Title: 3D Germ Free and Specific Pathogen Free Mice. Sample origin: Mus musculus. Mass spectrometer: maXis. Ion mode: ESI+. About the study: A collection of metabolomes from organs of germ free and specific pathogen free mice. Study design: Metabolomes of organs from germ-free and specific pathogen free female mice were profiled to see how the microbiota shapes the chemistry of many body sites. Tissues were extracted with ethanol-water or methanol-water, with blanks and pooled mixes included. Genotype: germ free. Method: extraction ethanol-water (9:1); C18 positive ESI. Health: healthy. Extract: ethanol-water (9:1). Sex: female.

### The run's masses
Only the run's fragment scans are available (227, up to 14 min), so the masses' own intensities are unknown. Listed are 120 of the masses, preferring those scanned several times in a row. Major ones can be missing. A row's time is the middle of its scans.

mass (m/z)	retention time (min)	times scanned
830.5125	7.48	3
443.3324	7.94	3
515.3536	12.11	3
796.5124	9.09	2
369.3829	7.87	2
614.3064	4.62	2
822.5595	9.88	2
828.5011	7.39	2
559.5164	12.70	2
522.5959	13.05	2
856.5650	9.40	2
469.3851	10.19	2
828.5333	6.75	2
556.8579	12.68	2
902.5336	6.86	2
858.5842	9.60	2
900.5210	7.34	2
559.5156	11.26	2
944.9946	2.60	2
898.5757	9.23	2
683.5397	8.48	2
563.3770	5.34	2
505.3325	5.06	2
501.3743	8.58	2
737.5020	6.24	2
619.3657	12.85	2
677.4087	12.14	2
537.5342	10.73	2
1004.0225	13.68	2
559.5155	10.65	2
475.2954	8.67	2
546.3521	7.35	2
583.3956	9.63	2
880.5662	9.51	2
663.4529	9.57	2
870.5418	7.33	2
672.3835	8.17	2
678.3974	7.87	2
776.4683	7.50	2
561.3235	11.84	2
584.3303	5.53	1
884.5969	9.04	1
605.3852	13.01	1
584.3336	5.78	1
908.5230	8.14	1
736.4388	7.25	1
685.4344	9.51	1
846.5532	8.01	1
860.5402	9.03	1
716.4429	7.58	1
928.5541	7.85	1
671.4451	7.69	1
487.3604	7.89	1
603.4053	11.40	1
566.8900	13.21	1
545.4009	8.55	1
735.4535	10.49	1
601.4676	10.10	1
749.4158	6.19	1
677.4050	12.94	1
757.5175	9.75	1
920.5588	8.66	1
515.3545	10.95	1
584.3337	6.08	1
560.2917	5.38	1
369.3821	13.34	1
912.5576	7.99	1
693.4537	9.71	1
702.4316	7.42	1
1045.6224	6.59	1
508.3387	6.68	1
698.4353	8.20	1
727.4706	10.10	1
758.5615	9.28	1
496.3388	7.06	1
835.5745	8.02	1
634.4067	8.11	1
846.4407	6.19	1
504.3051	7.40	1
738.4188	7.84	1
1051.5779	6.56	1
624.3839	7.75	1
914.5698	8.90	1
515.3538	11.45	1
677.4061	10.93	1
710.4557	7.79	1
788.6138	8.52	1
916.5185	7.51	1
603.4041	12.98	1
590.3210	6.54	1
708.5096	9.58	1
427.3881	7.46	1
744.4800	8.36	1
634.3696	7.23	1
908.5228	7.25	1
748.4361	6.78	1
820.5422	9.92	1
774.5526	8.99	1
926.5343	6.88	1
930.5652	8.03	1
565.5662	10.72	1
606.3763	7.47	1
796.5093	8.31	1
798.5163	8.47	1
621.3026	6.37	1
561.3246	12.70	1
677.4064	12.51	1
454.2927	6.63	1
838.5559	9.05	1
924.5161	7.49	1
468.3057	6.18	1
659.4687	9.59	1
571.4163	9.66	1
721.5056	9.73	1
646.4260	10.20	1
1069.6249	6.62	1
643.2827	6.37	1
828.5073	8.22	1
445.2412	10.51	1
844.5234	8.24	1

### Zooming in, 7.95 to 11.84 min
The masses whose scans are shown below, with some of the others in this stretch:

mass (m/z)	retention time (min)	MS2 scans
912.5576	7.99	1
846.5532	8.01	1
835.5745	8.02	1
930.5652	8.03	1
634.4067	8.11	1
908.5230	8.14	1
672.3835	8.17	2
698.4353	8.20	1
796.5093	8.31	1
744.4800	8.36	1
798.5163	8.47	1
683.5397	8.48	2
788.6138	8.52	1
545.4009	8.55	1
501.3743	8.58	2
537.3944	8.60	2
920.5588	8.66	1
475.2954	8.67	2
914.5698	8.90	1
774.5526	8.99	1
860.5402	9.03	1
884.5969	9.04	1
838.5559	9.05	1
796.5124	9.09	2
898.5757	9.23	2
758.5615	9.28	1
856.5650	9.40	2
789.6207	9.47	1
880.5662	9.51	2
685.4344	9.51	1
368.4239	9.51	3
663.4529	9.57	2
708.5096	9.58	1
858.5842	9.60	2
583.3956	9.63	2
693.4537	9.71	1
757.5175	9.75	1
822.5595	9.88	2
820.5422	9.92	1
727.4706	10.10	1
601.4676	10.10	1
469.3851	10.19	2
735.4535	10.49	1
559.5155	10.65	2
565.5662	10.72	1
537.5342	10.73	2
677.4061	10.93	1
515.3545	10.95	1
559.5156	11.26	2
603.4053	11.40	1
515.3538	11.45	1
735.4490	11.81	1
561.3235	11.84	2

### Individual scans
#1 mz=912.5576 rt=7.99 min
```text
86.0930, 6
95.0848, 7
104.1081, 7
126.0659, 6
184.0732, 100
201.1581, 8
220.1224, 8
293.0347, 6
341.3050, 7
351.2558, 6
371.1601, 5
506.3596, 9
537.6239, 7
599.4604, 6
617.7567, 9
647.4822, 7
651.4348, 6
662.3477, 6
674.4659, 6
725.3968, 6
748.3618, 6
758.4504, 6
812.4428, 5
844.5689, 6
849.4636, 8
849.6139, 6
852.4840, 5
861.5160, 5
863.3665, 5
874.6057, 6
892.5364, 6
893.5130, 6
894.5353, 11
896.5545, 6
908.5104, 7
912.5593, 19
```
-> Best ion formula, uncertain: C48H83NO13P+. Estimated probability 0.54.
Peak formulas, by exact mass:
- m/z 95.0848 C7H11+
- m/z 341.3050 C21H41O3+
- m/z 371.1601 C18H28O6P+
- m/z 506.3596 C26H53NO6P+
- m/z 599.4604 C38H64O3P+
- m/z 647.4822 C39H68O5P+
- m/z 912.5593 C48H83NO13P+ (precursor)

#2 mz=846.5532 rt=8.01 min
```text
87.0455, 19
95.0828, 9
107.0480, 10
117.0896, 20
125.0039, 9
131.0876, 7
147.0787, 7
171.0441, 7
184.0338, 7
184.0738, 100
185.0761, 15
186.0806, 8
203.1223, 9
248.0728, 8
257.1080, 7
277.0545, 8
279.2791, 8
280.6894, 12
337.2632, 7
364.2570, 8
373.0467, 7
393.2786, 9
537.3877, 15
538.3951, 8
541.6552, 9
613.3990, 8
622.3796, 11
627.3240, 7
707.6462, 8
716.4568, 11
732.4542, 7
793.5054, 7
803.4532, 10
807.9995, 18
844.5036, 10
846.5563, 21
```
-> Best ion formula, uncertain: C44H81NO12P+. A better scan would help confirm this.

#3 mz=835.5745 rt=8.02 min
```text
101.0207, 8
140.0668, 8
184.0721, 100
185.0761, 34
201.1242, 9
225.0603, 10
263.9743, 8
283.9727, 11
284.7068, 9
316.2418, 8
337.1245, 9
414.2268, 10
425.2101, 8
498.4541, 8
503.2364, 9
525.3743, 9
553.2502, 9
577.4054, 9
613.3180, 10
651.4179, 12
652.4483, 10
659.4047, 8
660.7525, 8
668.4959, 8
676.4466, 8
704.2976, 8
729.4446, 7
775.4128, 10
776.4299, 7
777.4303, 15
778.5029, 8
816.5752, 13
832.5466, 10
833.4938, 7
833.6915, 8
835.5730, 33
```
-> Best ion formula, uncertain: C43H84N2O11P+. A better scan would help confirm this. Estimated probability 0.71.
Peak formulas, by exact mass:
- m/z 201.1242 C9H17N2O3+
- m/z 225.0603 C7H13O8+
- m/z 263.9743 C3H7NO11P+
- m/z 503.2364 C19H40N2O11P+
- m/z 553.2502 C23H42N2O11P+
- m/z 835.5730 C43H84N2O11P+ (precursor)

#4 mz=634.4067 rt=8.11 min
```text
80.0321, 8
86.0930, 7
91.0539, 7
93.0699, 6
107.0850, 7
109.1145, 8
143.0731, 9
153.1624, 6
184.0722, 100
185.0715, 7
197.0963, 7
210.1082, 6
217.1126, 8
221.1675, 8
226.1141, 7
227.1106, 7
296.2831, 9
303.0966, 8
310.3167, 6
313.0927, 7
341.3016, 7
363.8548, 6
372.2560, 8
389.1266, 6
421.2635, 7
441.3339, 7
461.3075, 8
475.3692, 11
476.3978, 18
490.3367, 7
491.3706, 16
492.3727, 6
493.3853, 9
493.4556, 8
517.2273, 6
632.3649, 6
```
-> Best ion formula, uncertain: C32H61NO9P+. A better scan would help confirm this. Estimated probability 0.77.
Peak formulas, by exact mass:
- m/z 91.0539 C7H7+
- m/z 93.0699 C7H9+
- m/z 107.0850 C8H11+
- m/z 197.0963 C14H13O+
- m/z 491.3706 C30H51O5+

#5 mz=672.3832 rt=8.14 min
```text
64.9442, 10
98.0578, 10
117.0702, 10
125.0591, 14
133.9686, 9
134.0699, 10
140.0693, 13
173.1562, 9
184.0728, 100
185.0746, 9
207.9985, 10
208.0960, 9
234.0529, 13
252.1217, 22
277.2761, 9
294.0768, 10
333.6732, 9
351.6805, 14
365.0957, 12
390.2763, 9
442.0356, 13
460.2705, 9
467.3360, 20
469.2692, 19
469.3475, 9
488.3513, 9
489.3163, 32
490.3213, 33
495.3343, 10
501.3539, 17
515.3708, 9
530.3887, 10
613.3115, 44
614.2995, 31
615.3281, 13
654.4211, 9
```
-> Neutral losses: C3H9N to 613.3115. Small ions: 117.0702 C9H9+.

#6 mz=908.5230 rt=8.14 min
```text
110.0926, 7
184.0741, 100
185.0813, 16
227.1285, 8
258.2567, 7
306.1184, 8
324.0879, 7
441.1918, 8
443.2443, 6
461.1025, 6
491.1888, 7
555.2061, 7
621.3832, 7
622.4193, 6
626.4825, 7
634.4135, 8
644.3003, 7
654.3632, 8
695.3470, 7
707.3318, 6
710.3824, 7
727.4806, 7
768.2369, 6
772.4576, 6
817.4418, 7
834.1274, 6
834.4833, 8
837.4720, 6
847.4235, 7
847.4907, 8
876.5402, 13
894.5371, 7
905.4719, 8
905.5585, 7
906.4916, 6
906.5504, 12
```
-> Best ion formula, uncertain: C46H80NNaO13P+. This ion alone may not settle the call. Estimated probability 0.69.
Peak formulas, by exact mass:
- m/z 185.0813 C9H13O4+
- m/z 227.1285 C12H19O4+
- m/z 306.1184 C12H20NO8+
- m/z 324.0879 C18H14NO5+
- m/z 443.2443 C26H35O6+
- m/z 710.3824 C31H62NNaO13P+

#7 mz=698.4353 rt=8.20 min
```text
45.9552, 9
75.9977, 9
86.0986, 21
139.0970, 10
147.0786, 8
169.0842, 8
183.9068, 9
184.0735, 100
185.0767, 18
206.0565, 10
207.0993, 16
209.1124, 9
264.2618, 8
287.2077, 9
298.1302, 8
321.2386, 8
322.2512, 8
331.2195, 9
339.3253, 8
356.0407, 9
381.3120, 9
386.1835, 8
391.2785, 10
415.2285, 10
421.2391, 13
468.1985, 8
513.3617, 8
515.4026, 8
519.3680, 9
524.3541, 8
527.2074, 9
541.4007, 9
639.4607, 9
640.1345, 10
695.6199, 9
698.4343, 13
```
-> Best ion formula, uncertain: C35H66NNaO9P+. This ion alone may not settle the call. Estimated probability 0.79.
Peak formulas, by exact mass:
- m/z 147.0786 C8H12NaO+
- m/z 169.0842 C7H14NaO3+
- m/z 207.0993 C10H16NaO3+
- m/z 321.2386 C18H34NaO3+
- m/z 339.3253 C22H43O2+
- m/z 698.4343 C35H66NNaO9P+ (precursor)

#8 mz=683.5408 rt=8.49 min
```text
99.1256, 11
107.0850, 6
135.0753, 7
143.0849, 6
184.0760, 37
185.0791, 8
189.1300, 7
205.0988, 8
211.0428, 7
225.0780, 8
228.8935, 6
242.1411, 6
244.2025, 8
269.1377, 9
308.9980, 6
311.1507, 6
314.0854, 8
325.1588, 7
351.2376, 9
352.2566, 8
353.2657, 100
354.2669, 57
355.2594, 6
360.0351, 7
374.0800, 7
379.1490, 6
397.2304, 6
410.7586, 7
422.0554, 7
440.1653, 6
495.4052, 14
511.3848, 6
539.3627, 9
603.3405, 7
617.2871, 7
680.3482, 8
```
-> Small ions: 143.0849 C11H11+, 107.0850 C8H11+.

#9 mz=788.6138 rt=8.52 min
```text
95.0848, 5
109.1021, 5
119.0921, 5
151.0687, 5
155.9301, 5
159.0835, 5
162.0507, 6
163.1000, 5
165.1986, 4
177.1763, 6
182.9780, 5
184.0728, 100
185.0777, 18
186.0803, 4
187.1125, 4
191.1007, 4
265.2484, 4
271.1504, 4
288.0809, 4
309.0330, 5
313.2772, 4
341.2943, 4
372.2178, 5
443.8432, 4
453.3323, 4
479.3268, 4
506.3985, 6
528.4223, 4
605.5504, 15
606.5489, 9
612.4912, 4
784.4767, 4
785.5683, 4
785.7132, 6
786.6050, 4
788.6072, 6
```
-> Level 3: PC 36:1 | C44H86NO8P | [M+H]+.
Peak formulas, by exact mass:
- m/z 95.0848 C7H11+
- m/z 109.1021 C8H13+
- m/z 187.1125 C13H15O+
- m/z 372.2178 C22H30NO4+
- m/z 506.3985 C27H57NO5P+
- m/z 605.5504 C39H73O4+

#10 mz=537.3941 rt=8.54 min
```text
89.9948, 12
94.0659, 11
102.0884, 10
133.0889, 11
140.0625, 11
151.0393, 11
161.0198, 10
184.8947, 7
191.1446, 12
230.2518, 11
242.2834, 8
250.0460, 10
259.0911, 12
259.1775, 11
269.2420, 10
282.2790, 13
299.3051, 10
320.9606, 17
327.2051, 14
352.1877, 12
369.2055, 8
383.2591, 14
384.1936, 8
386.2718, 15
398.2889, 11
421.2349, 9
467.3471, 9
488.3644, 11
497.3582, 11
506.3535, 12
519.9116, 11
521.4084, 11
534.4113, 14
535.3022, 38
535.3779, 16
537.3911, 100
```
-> Neutral losses: CH5N to 506.3535. Small ions: 94.0659 C6H8N+.

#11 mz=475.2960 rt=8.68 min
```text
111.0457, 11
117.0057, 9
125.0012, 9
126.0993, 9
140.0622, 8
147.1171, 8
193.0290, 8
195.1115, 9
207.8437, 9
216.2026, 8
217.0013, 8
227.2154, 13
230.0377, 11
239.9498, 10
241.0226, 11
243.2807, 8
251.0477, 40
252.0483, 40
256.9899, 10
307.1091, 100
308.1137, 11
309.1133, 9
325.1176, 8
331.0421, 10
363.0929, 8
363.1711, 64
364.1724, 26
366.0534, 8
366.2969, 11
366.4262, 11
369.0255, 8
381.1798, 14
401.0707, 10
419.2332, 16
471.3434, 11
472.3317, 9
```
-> Best ion formula, uncertain: C28H44O4P+. Estimated probability 0.79. Likely class: Organic phosphoric acids and derivatives.
Possible structures for C28H43O4P [M+H]+ (probability):
- CC(C)(C)CC(C)(C)c1ccc(OP(=O)(O)Oc2ccc(C(C)(C)CC(C)(C)C)cc2)cc1 (0.13)
- bis(2,4-ditert-butylphenyl) hydrogen phosphate, CC(C)(C)c1ccc(OP(=O)(O)Oc2ccc(C(C)(C)C)cc2C(C)(C)C)c(C(C)(C)C)c1 (0.09)
- something else (0.78)
Peak formulas, by exact mass:
- m/z 147.1171 C11H15+
- m/z 307.1091 C16H20O4P+
- m/z 363.1711 C20H28O4P+
- m/z 419.2332 C24H36O4P+

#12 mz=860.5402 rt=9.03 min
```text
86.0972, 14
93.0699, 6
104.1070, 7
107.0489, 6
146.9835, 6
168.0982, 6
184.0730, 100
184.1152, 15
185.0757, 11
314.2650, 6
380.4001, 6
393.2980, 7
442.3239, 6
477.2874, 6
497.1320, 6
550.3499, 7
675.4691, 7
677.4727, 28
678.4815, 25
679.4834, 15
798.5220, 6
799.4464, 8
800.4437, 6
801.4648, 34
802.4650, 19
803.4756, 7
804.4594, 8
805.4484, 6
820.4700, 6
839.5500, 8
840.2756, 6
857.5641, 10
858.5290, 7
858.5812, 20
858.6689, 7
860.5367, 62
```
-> Composition C46H80NNaO10P+; not identified further. This ion alone may not settle the call. Estimated probability 0.93.
Peak formulas, by exact mass:
- m/z 86.0972 C5H12N+
- m/z 93.0699 C7H9+
- m/z 104.1070 C5H14NO+
- m/z 107.0489 C7H7O+
- m/z 146.9835 C4H4O4P+
- m/z 801.4648 C43H71NaO10P+
- m/z 802.4650 C42H70NNaO10P+
- m/z 860.5367 C46H80NNaO10P+ (precursor)

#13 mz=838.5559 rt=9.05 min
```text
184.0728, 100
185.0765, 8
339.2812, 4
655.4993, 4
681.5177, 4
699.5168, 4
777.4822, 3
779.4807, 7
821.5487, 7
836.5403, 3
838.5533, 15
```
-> Probably PC 38:6;O2, C46H80NO10P, as [M+H]+. Estimated probability 0.74.

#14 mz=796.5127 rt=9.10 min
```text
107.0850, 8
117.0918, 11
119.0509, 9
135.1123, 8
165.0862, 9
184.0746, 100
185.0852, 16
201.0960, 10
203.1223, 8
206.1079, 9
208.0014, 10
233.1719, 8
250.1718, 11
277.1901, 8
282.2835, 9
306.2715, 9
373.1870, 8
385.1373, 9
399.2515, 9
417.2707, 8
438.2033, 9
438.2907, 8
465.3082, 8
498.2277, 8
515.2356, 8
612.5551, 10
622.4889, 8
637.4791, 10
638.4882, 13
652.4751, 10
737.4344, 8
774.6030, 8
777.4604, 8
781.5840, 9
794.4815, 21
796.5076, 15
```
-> Best ion formula, uncertain: C43H75NO10P+. Estimated probability 0.79. Likely class: Glycerophospholipids.
Peak formulas, by exact mass:
- m/z 107.0850 C8H11+
- m/z 117.0918 C6H13O2+
- m/z 208.0014 C5H7NO6P+
- m/z 438.2033 C22H33NO6P+
- m/z 498.2277 C24H37NO8P+
- m/z 737.4344 C40H66O10P+
- m/z 796.5076 C43H75NO10P+ (precursor)

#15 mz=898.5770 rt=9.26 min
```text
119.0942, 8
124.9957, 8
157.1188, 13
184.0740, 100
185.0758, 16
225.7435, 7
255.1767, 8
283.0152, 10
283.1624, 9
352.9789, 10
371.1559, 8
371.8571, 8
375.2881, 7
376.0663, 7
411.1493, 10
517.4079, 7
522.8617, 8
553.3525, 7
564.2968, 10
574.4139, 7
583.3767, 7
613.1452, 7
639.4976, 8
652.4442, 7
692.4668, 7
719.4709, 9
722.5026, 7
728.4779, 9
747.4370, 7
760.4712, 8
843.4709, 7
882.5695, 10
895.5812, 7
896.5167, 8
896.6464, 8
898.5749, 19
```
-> Best ion formula, uncertain: C48H85NO12P+. Estimated probability 0.64.
Peak formulas, by exact mass:
- m/z 283.0152 C15H8O4P+
- m/z 375.2881 C24H39O3+
- m/z 376.0663 C17H14NO9+
- m/z 517.4079 C29H57O7+
- m/z 583.3767 C32H56O7P+
- m/z 652.4442 C36H62NO9+
- m/z 760.4712 C39H71NO11P+
- m/z 898.5749 C48H85NO12P+ (precursor)

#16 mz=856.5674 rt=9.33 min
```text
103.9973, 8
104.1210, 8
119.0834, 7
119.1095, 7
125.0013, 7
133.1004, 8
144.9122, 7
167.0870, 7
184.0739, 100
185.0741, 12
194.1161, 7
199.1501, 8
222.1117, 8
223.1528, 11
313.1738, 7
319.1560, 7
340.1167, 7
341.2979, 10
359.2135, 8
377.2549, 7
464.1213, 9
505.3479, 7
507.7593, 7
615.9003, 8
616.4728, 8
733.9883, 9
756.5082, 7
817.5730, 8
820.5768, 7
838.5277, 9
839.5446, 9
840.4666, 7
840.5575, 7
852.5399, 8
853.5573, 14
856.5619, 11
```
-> Best ion formula, uncertain: C46H83NO11P+. Estimated probability 0.81.
Peak formulas, by exact mass:
- m/z 103.9973 C2H2NO4+
- m/z 133.1004 C10H13+
- m/z 222.1117 C12H16NO3+
- m/z 223.1528 C10H23O5+
- m/z 377.2549 C19H37O7+
- m/z 616.4728 C34H67NO6P+
- m/z 839.5446 C46H80O11P+
- m/z 856.5619 C46H83NO11P+ (precursor)

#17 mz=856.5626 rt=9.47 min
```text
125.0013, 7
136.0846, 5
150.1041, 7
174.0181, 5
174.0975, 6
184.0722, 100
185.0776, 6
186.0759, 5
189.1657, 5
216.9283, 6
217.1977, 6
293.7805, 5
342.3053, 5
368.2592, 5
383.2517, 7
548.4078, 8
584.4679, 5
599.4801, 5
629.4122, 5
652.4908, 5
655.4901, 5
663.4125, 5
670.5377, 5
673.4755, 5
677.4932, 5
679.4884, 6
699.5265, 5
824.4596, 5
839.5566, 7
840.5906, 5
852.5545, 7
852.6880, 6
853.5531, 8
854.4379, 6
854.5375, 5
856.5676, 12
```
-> Composition C46H83NO11P+; not identified further. A better scan would help confirm this. Estimated probability 0.92.
Peak formulas, by exact mass:
- m/z 368.2592 C24H34NO2+
- m/z 548.4078 C29H59NO6P+
- m/z 599.4801 C35H68O5P+
- m/z 652.4908 C34H71NO8P+
- m/z 856.5676 C46H83NO11P+ (precursor)

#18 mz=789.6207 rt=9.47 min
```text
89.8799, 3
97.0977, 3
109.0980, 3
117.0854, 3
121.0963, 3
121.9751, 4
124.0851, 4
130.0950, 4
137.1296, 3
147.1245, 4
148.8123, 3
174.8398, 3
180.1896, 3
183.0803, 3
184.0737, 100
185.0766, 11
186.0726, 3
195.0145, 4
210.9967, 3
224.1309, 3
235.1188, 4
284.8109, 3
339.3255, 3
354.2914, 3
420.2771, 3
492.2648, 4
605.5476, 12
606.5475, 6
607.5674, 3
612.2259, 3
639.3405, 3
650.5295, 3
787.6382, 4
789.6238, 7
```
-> Best ion formula, uncertain: C44H87NO8P+. What was isolated is the M+1 isotope of that ion. Estimated probability 0.58.

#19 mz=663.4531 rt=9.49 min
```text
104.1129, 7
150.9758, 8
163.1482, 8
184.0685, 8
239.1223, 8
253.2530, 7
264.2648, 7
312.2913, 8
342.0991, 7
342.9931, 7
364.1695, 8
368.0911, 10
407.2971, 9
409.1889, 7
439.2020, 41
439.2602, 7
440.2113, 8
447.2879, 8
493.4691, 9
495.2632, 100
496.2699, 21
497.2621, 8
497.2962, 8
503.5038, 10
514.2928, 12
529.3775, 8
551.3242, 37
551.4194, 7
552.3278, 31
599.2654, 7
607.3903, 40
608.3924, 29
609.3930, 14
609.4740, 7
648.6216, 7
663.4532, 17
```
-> [M+H]+ of C42H63O4P; a weak lead is Tris(2,4-di-tert-butylphenyl)phosphate, CC(C)(C)c1ccc(OP(=O)(Oc2ccc(C(C)(C)C)cc2C(C)(C)C)Oc2ccc(C(C)(C)C)cc2C(C)(C)C)c(C(C)(C)C)c1 or something close to it. Estimated probability 0.57. Likely class: Organic phosphoric acids and derivatives.
Possible structures for C42H63O4P [M+H]+ (probability):
- Tris(2,4-di-tert-butylphenyl)phosphate, CC(C)(C)c1ccc(OP(=O)(Oc2ccc(C(C)(C)C)cc2C(C)(C)C)Oc2ccc(C(C)(C)C)cc2C(C)(C)C)c(C(C)(C)C)c1 (0.42)
- tris(2,6-ditert-butylphenyl) phosphate, CC(C)(C)c1cccc(C(C)(C)C)c1OP(=O)(Oc1c(C(C)(C)C)cccc1C(C)(C)C)Oc1c(C(C)(C)C)cccc1C(C)(C)C (0.06)
- CC(C)(C)c1cc(OP(=O)(Oc2ccc(C(C)(C)C)cc2C(C)(C)C)Oc2ccc(C(C)(C)C)cc2C(C)(C)C)cc(C(C)(C)C)c1 (0.03)
- something else (0.49)
Peak formulas, by exact mass:
- m/z 163.1482 C12H19+
- m/z 253.2530 C17H33O+
- m/z 439.2020 C26H32O4P+
- m/z 495.2632 C30H40O4P+
- m/z 529.3775 C33H54O3P+
- m/z 607.3903 C38H56O4P+
- m/z 663.4532 C42H64O4P+ (precursor)

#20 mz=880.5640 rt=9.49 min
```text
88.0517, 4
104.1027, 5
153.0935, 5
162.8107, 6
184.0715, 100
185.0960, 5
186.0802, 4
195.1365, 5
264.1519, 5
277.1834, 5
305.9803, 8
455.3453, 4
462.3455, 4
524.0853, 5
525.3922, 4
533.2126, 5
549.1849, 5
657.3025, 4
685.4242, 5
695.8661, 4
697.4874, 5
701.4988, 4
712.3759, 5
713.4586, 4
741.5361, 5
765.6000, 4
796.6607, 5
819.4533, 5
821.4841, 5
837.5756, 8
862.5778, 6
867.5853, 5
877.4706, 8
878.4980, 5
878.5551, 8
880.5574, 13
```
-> Composition C46H84NNaO11P+; not identified further. This ion alone may not settle the call. Estimated probability 0.94.
Peak formulas, by exact mass:
- m/z 185.0960 C13H13O+
- m/z 195.1365 C10H20NaO2+
- m/z 712.3759 C34H60NNaO11P+

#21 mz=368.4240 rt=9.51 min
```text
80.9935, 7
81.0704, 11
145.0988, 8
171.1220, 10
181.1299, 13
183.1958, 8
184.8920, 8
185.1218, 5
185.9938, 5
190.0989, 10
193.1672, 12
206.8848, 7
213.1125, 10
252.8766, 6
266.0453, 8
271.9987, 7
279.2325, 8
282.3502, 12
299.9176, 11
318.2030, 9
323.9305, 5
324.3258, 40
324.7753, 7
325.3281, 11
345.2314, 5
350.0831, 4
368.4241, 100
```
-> Best ion formula, uncertain: C25H54N+. A better scan would help confirm this.

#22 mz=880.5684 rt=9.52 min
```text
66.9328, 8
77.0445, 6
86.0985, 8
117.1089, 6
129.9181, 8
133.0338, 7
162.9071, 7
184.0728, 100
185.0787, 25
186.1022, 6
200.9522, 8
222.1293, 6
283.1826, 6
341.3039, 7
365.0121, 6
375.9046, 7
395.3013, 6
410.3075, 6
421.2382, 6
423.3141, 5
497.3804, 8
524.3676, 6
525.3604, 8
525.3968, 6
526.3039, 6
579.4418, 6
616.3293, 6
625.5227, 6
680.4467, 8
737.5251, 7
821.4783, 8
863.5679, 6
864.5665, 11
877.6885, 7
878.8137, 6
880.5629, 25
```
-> Best ion formula, uncertain: C46H84NNaO11P+. This ion alone may not settle the call. Estimated probability 0.86.
Peak formulas, by exact mass:
- m/z 341.3039 C21H41O3+
- m/z 395.3013 C20H43O7+
- m/z 497.3804 C27H54NaO6+
- m/z 880.5629 C46H84NNaO11P+ (precursor)

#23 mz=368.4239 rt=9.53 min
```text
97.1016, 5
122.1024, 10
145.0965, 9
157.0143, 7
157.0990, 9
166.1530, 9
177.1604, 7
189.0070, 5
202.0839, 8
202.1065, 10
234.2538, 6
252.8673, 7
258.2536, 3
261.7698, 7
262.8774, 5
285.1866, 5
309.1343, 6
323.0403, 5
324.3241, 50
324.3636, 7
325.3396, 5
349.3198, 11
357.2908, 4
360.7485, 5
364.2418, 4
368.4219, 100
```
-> Small ions: 145.0965 C6H13N2O2+, 97.1016 C7H13+.

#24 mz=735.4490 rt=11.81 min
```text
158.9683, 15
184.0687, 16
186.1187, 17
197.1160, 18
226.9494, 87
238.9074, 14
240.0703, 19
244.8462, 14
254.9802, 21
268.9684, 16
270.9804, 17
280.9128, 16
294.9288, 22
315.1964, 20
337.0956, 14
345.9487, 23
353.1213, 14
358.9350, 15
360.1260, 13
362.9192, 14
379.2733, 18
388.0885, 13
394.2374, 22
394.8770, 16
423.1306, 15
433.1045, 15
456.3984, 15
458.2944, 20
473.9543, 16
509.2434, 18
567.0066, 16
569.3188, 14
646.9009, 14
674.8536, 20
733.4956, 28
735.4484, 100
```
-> No annotation.

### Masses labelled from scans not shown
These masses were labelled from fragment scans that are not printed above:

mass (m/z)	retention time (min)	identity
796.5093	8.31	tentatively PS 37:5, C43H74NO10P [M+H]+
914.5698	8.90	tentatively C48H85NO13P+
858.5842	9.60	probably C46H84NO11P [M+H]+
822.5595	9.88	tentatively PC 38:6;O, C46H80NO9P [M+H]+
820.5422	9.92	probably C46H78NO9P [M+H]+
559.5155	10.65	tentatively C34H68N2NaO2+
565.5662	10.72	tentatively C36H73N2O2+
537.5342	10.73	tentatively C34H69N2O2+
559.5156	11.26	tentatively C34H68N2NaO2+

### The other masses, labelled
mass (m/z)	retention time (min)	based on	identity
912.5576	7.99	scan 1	tentatively C48H83NO13P+
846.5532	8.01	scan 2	tentatively C44H81NO12P+
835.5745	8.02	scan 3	tentatively C43H84N2O11P+
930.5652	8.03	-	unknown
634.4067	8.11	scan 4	tentatively C32H61NO9P+
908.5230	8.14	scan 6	tentatively C46H80NNaO13P+
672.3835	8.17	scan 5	unknown
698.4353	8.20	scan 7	tentatively C35H66NNaO9P+
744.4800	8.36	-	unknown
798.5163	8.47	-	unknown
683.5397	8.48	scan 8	unknown
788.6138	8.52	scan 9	PC 36:1, C44H86NO8P [M+H]+
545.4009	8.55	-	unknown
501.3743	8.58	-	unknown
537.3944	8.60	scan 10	unknown
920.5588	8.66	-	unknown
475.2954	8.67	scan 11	tentatively C28H44O4P+
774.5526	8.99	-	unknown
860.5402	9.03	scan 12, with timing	probably [M+Na]+ of the molecule that gives 838.5559 (likely PC 38:6;O2)
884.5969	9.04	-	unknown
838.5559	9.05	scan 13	likely PC 38:6;O2, C46H80NO10P [M+H]+
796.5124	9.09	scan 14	tentatively C43H75NO10P+
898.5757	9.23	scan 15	tentatively C48H85NO12P+
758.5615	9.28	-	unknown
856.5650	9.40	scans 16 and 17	tentatively C46H83NO11P+
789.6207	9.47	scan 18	perhaps an isotope peak of C44H87NO8P+
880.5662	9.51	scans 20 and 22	probably C46H84NNaO11P+
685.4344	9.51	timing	probably [M+Na]+ of the molecule that gives 663.4529 (tentatively Tris(2,4-di-tert-butylphenyl)phosphate or an isomer), usually a lab contaminant
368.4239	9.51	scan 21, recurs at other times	tentatively C25H54N+ (perhaps background, or a peak's tail)
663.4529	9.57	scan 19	tentatively Tris(2,4-di-tert-butylphenyl)phosphate or an isomer, C42H63O4P [M+H]+, usually a lab contaminant
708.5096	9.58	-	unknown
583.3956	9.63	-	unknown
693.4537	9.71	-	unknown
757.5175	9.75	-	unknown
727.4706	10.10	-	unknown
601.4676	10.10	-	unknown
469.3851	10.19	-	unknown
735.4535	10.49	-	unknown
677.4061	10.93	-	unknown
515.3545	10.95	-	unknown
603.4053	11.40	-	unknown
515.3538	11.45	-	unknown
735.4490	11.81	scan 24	unknown
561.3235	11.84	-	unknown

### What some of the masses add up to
- At 9.05 min, 2 masses probably come from one molecule, likely PC 38:6;O2 (C46H80NO10P): 838.5559 [M+H]+ and 860.5402 [M+Na]+.
- At 9.57 min, 2 masses probably come from one molecule, tentatively Tris(2,4-di-tert-butylphenyl)phosphate or an isomer (C42H63O4P), usually a lab contaminant: 663.4529 [M+H]+ and 685.4344 [M+Na]+.